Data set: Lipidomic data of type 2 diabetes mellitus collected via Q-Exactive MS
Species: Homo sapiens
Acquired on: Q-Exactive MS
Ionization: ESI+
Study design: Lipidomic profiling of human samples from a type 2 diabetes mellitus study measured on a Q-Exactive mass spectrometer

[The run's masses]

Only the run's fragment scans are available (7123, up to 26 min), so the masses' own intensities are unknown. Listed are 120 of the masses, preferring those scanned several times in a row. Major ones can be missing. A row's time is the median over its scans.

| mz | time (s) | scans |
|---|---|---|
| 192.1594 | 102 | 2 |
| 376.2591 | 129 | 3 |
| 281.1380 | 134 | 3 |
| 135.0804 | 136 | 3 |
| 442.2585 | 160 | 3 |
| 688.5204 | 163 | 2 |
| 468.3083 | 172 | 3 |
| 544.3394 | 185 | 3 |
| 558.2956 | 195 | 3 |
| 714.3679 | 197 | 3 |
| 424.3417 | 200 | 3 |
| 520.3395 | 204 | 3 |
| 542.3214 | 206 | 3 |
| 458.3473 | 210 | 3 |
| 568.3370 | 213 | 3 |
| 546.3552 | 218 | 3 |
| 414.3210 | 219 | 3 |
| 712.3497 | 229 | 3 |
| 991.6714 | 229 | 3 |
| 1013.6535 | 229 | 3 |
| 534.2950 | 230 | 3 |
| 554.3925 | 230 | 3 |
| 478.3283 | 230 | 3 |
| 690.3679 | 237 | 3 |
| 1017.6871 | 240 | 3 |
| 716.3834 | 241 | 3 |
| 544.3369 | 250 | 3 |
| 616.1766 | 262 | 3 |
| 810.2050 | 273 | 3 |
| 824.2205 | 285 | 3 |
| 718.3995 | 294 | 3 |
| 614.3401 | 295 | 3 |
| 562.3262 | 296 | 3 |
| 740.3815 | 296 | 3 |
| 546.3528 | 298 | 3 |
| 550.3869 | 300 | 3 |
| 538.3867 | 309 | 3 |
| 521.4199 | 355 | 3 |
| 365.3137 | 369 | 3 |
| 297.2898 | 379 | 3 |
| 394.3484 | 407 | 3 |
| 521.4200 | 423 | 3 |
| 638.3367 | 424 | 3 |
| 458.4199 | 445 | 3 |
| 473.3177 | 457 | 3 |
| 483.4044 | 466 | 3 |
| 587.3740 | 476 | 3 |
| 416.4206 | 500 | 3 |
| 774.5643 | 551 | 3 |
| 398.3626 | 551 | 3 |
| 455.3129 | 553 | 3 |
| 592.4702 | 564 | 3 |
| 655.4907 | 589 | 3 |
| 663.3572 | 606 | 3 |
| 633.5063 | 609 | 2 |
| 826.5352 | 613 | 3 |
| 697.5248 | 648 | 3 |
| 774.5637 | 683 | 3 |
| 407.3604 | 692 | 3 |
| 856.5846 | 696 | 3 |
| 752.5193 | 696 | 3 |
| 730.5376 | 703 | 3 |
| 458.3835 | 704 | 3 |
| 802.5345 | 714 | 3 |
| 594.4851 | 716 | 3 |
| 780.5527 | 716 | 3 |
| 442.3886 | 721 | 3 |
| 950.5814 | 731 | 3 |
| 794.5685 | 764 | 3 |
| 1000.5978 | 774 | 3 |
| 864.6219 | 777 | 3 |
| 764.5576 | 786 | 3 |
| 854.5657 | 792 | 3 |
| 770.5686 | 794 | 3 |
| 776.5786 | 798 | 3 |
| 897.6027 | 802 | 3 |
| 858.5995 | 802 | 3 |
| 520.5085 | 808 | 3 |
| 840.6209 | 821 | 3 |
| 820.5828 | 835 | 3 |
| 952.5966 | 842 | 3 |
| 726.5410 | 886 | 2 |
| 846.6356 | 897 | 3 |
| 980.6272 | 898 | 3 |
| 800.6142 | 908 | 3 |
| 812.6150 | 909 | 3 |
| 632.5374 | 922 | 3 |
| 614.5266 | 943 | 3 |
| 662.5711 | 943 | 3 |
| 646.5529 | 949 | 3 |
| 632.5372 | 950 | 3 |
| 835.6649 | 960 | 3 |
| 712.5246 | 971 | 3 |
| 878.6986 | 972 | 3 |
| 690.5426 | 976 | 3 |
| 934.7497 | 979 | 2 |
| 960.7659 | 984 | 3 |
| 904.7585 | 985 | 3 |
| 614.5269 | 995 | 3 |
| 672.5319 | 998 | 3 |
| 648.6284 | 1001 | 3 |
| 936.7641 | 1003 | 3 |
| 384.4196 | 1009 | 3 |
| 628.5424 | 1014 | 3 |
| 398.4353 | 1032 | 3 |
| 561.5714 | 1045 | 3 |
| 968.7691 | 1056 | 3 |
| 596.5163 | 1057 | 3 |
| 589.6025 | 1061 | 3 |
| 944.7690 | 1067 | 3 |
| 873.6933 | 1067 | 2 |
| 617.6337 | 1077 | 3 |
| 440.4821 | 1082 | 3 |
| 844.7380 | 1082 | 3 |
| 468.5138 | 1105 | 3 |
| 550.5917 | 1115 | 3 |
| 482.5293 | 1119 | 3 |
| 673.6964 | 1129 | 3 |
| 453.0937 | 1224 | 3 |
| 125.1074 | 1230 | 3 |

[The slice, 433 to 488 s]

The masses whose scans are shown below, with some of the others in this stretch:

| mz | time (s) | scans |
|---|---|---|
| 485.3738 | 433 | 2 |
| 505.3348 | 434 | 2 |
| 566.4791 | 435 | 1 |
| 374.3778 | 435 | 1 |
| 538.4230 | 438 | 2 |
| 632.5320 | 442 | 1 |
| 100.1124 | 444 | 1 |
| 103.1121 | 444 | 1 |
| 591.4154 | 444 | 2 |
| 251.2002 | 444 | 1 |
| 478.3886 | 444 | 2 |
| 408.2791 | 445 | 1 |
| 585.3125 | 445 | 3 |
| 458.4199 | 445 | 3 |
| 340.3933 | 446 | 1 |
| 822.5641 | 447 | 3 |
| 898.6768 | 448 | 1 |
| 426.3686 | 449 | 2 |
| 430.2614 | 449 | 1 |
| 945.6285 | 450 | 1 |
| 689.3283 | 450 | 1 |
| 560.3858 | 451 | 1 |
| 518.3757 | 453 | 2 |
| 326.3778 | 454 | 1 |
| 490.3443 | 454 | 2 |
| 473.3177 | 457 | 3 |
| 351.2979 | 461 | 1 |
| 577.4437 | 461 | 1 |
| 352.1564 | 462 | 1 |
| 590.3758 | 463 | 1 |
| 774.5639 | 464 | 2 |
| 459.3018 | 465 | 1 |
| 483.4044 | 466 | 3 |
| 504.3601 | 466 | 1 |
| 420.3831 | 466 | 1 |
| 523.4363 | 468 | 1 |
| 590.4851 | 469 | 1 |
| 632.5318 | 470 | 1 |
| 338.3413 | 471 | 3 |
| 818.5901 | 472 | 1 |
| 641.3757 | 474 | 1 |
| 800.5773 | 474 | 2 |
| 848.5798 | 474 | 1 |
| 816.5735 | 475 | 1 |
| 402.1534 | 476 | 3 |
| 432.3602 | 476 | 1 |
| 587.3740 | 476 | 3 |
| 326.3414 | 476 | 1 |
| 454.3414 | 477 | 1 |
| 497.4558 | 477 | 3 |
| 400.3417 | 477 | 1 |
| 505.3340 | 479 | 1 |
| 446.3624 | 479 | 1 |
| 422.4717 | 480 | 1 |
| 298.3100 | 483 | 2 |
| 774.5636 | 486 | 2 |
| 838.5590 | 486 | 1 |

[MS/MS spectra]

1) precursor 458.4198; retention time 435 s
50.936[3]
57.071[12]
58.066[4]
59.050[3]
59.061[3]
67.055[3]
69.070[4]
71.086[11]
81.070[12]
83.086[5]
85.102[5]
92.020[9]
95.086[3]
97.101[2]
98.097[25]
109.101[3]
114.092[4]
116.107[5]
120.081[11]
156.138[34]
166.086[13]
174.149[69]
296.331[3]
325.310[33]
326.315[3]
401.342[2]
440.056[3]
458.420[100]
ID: The ion is C27H56NO4+. Estimated probability 0.98.
Peak formulas, by exact mass:
- 458.420: C27H56NO4+ (precursor)
- 174.149: C9H20NO2+
- 156.138: C9H18NO+
- 120.081: C8H10N+
- 116.107: C6H14NO+
- 114.092: C6H12NO+
- 98.097: C6H12N+
- 95.086: C7H11+
- 85.102: C6H13+
- 83.086: C6H11+
- 81.070: C6H9+
- 71.086: C5H11+
- 69.070: C5H9+
- 59.050: C3H7O+
- 58.066: C3H8N+
- 57.071: C4H9+

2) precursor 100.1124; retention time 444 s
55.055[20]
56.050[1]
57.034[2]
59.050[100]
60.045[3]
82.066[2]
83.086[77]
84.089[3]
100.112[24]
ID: The ion is C6H14N+.

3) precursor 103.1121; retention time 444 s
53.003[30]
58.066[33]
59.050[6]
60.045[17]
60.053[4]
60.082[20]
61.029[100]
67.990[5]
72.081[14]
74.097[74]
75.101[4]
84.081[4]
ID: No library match. No formula scored well. By mass alone: 74.097 C4H12N+, 72.081 C4H10N+.

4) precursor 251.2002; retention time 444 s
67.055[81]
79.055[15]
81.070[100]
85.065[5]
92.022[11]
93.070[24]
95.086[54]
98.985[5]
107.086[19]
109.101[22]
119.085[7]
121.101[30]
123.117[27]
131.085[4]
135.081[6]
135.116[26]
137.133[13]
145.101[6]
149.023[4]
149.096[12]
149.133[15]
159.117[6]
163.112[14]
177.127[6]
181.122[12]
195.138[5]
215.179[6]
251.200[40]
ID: The ion is C16H27O2+. Estimated probability 1.00.
Peak formulas, by exact mass:
- 251.200: C16H27O2+ (precursor)
- 215.179: C16H23+ loss of 2 H2O
- 195.138: C12H19O2+ loss of C4H8
- 177.127: C12H17O+ loss of C4H10O
- 163.112: C11H15O+ loss of C5H12O
- 149.133: C11H17+
- 149.096: C10H13O+
- 137.133: C10H17+
- 135.116: C10H15+
- 135.081: C9H11O+
- 131.085: C10H11+
- 123.117: C9H15+
- 121.101: C9H13+
- 119.085: C9H11+
- 109.101: C8H13+
- 107.086: C8H11+
- 95.086: C7H11+
- 93.070: C7H9+
- 85.065: C5H9O+
- 81.070: C6H9+
- 79.055: C6H7+
- 67.055: C5H7+

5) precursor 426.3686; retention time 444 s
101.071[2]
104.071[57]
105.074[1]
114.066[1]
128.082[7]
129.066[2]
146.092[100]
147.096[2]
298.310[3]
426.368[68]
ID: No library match. No formula scored well. By mass alone: 128.082 C5H10N3O+, 104.071 C4H10NO2+.

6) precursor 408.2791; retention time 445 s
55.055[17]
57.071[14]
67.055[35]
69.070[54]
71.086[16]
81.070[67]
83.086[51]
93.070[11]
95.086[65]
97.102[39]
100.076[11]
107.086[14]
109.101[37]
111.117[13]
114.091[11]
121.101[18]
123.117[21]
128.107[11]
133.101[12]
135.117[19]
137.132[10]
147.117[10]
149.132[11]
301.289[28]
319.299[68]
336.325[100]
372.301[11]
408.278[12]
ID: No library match. No formula scored well. By mass alone: 149.132 C11H17+, 135.117 C10H15+, 133.101 C10H13+, 128.107 C7H14NO+, 123.117 C9H15+, 121.101 C9H13+, 114.091 C6H12NO+, 111.117 C8H15+, 109.101 C8H13+, 107.086 C8H11+, 100.076 C5H10NO+, 97.102 C7H13+, 95.086 C7H11+, 93.070 C7H9+, 83.086 C6H11+, 81.070 C6H9+, 71.086 C5H11+, 69.070 C5H9+, 67.055 C5H7+.

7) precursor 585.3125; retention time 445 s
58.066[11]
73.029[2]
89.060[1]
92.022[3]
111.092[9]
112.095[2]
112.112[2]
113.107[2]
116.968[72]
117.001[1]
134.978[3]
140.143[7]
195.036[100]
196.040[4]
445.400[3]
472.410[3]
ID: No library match. No formula scored well. By mass alone: 140.143 C9H18N+, 111.092 C6H11N2+.

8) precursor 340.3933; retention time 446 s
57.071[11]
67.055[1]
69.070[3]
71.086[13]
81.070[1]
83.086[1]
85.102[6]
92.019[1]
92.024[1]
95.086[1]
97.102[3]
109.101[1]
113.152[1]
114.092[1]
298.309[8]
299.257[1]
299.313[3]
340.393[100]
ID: Ion formula probably C23H50N+. Estimated probability 0.66.
Peak formulas, by exact mass:
- 340.393: C23H50N+ (precursor)
- 97.102: C7H13+
- 85.102: C6H13+
- 83.086: C6H11+
- 71.086: C5H11+
- 69.070: C5H9+
- 57.071: C4H9+

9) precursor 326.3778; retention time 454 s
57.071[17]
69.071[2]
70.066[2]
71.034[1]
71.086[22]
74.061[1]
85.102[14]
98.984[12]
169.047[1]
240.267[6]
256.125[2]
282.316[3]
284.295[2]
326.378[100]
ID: The ion is C22H48N+. Estimated probability 0.99.
Peak formulas, by exact mass:
- 326.378: C22H48N+ (precursor)
- 282.316: C19H40N+ loss of C3H8
- 85.102: C6H13+
- 71.086: C5H11+
- 69.071: C5H9+
- 57.071: C4H9+

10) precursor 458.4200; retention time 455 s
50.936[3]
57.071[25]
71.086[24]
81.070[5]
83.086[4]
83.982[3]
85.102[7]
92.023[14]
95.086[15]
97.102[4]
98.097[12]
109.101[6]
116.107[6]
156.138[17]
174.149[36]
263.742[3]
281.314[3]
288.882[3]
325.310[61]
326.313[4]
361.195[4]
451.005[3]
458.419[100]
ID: The ion is C27H56NO4+. Estimated probability 0.98.
Peak formulas, by exact mass:
- 458.419: C27H56NO4+ (precursor)
- 325.310: C21H41O2+
- 174.149: C9H20NO2+
- 156.138: C9H18NO+
- 116.107: C6H14NO+
- 109.101: C8H13+
- 98.097: C6H12N+
- 97.102: C7H13+
- 95.086: C7H11+
- 85.102: C6H13+
- 83.086: C6H11+
- 81.070: C6H9+
- 71.086: C5H11+
- 57.071: C4H9+

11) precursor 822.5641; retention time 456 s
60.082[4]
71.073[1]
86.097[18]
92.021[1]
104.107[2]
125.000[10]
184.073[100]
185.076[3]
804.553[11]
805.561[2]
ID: Ion C46H81NO9P+, likely [M+H]+ of C46H80NO9P; structure open. Estimated probability 0.91.
Peak formulas, by exact mass:
- 804.553: C46H79NO8P+ loss of H2O
- 184.073: C5H15NO4P+
- 125.000: C2H6O4P+
- 86.097: C5H12N+

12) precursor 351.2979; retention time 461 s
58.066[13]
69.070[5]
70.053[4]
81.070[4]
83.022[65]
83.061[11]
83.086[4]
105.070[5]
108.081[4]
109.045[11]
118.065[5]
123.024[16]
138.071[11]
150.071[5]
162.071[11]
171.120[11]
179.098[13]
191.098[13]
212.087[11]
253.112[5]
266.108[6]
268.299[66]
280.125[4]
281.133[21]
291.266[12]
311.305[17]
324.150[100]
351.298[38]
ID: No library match. No formula scored well. By mass alone: 83.061 C4H7N2+, 69.070 C5H9+.

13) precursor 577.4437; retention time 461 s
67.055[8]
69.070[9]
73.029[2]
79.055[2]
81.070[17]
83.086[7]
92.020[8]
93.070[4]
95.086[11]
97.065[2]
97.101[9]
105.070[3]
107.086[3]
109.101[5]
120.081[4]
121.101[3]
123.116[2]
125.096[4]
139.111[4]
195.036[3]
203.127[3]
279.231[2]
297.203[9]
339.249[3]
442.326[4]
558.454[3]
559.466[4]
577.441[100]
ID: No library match. No formula scored well. By mass alone: 125.096 C8H13O+, 121.101 C9H13+, 120.081 C8H10N+, 109.101 C8H13+, 107.086 C8H11+, 105.070 C8H9+, 97.101 C7H13+, 97.065 C6H9O+, 95.086 C7H11+, 93.070 C7H9+, 83.086 C6H11+, 81.070 C6H9+, 73.029 C3H5O2+, 69.070 C5H9+, 67.055 C5H7+. Commonly read as 120.081 (phenylalanine immonium), though other structures fit.

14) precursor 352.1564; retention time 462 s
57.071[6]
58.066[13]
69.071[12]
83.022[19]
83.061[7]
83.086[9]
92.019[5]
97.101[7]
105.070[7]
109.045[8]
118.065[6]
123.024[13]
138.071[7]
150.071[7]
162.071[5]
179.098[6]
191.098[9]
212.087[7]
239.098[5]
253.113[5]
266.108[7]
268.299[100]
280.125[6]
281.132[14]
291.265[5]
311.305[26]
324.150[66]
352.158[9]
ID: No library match. No formula scored well. By mass alone: 118.065 C8H8N+, 105.070 C8H9+, 97.101 C7H13+, 83.086 C6H11+, 83.061 C4H7N2+, 69.071 C5H9+, 57.071 C4H9+.

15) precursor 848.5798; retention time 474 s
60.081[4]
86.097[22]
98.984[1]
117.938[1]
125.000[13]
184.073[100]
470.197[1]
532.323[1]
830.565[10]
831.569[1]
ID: Ion C48H83NO9P+, likely [M+H]+ of C48H82NO9P; structure open. Estimated probability 0.94. Class: Glycerophospholipids.
Peak formulas, by exact mass:
- 184.073: C5H15NO4P+
- 125.000: C2H6O4P+
- 86.097: C5H12N+

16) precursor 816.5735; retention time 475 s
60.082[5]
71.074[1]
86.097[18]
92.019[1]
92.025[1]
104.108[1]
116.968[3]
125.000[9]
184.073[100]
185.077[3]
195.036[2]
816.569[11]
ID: Ion formula probably C44H83NO10P+. Estimated probability 0.81.
Peak formulas, by exact mass:
- 816.569: C44H83NO10P+ (precursor)
- 184.073: C5H15NO4P+
- 125.000: C2H6O4P+
- 86.097: C5H12N+
- 60.082: C3H10N+

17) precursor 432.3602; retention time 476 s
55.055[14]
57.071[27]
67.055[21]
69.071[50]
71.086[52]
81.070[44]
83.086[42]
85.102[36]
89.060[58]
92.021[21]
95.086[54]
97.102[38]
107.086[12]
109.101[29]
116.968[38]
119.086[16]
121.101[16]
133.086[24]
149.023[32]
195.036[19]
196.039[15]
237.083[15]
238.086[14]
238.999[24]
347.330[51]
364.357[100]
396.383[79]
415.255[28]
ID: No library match. No formula scored well. By mass alone: 149.023 C8H5O3+, 133.086 C6H13O3+, 121.101 C9H13+, 119.086 C9H11+, 109.101 C8H13+, 107.086 C8H11+, 97.102 C7H13+, 95.086 C7H11+, 89.060 C4H9O2+, 85.102 C6H13+, 83.086 C6H11+, 81.070 C6H9+, 71.086 C5H11+, 69.071 C5H9+, 67.055 C5H7+. Commonly read as 149.023 (phthalate), 133.086 (polyethylene glycol unit), 89.060 (polyethylene glycol unit), though other structures fit.

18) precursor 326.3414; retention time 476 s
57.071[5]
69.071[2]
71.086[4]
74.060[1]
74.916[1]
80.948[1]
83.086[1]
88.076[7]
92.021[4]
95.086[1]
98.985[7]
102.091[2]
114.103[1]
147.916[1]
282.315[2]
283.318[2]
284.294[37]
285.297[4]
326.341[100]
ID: Ion C21H44NO+, likely [M+H]+ of C21H43NO; structure open.

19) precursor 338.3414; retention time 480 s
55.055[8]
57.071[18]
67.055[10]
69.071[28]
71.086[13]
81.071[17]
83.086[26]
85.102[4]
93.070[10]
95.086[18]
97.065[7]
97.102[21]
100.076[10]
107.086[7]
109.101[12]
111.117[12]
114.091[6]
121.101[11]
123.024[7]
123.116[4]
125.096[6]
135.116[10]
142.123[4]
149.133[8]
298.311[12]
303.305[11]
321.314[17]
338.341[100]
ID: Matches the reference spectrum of FA 22:1 amide: C22H43NO, ion [M+H]+.
Peak formulas, by exact mass:
- 338.341: C22H44NO+ (precursor)
- 303.305: C22H39+ loss of H2O + NH3
- 149.133: C11H17+
- 142.123: C8H16NO+
- 135.116: C10H15+
- 125.096: C8H13O+
- 123.116: C9H15+
- 121.101: C9H13+
- 114.091: C6H12NO+
- 111.117: C8H15+
- 109.101: C8H13+
- 107.086: C8H11+
- 100.076: C5H10NO+
- 97.102: C7H13+
- 97.065: C6H9O+
- 95.086: C7H11+
- 93.070: C7H9+
- 85.102: C6H13+
- 83.086: C6H11+
- 81.071: C6H9+
- 71.086: C5H11+
- 69.071: C5H9+
- 67.055: C5H7+
- 57.071: C4H9+
- 55.055: C4H7+

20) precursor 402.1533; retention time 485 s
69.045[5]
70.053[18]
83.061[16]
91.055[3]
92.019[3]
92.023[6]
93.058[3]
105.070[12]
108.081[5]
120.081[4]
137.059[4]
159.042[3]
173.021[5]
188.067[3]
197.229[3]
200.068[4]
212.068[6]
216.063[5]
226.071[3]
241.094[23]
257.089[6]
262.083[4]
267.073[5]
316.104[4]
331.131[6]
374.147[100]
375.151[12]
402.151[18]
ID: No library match. Tentative formulas, best first: C15H25N5O6P+, score 0.15. By mass alone: 105.070 C8H9+, 83.061 C4H7N2+.

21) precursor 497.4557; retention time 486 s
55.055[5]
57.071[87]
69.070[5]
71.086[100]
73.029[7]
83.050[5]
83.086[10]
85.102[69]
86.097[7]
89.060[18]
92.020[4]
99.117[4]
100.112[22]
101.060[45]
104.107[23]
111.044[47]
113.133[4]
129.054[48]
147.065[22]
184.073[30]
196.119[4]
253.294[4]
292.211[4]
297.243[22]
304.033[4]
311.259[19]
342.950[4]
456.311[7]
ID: The ion is C31H61O4+. Estimated probability 0.99. Class: Fatty Acyls.
Peak formulas, by exact mass:
- 311.259: C19H35O3+
- 297.243: C18H33O3+
- 147.065: C6H11O4+
- 129.054: C6H9O3+
- 113.133: C8H17+
- 111.044: C6H7O2+
- 101.060: C5H9O2+
- 99.117: C7H15+
- 85.102: C6H13+
- 83.086: C6H11+
- 83.050: C5H7O+
- 73.029: C3H5O2+
- 71.086: C5H11+
- 69.070: C5H9+
- 57.071: C4H9+
- 55.055: C4H7+

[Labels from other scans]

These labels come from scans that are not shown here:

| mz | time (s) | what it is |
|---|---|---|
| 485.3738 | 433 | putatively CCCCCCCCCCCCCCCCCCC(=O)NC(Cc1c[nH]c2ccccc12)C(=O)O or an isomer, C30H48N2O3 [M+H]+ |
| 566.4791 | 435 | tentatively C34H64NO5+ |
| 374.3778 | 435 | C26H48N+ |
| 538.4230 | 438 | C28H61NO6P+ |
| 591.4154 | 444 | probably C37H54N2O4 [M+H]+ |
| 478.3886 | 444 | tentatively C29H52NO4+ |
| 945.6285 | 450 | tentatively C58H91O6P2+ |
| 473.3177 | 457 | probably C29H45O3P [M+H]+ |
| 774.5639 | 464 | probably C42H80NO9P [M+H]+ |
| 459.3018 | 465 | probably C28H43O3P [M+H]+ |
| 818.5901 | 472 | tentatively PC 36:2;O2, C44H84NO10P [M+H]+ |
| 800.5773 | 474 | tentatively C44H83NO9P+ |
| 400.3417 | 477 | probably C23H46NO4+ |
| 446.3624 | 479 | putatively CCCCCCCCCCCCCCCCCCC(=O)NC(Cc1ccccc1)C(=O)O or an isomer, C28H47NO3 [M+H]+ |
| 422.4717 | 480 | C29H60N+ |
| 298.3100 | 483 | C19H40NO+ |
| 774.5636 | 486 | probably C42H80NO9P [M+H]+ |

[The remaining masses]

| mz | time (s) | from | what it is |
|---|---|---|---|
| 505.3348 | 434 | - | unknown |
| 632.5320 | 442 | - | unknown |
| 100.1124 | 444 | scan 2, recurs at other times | probably C6H14N+ (perhaps background, or a peak's tail) |
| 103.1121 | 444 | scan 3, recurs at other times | unknown (perhaps background, or a peak's tail) |
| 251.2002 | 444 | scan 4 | C16H27O2+ |
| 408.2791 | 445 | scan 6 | unknown |
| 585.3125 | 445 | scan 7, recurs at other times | unknown (perhaps background, or a peak's tail) |
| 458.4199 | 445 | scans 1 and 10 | C27H56NO4+ |
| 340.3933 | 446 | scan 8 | tentatively C23H50N+ |
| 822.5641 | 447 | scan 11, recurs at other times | probably C46H80NO9P [M+H]+ (perhaps background, or a peak's tail) |
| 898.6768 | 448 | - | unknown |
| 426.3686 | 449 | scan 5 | unknown |
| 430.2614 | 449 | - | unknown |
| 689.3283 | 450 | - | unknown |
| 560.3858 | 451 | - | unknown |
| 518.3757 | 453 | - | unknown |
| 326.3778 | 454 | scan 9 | C22H48N+ |
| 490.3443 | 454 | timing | probably [M+NH4]+ of the molecule that gives 473.3177 (C29H45O3P) |
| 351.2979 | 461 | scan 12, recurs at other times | unknown (perhaps background, or a peak's tail) |
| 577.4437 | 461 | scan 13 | unknown |
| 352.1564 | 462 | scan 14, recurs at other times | unknown (perhaps background, or a peak's tail) |
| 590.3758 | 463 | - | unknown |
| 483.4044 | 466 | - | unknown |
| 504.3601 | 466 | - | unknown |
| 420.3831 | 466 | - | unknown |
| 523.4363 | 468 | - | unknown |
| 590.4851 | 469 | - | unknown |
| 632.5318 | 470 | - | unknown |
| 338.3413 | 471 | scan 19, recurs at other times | putatively FA 22:1 amide, C22H43NO [M+H]+, usually a lab contaminant (perhaps background, or a peak's tail) |
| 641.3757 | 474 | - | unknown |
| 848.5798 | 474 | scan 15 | probably C48H82NO9P [M+H]+ |
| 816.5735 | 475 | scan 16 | tentatively C44H83NO10P+ |
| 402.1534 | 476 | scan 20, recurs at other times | unknown (perhaps background, or a peak's tail) |
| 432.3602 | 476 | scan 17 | unknown |
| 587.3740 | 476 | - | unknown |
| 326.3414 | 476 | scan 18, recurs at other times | probably C21H43NO [M+H]+ (perhaps background, or a peak's tail) |
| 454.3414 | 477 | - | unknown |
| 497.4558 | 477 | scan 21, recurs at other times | C31H61O4+ (perhaps background, or a peak's tail) |
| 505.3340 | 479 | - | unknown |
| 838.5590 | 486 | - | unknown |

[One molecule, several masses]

- At 457 s, 2 masses probably come from one molecule, C29H45O3P: 473.3177 [M+H]+ and 490.3443 [M+NH4]+.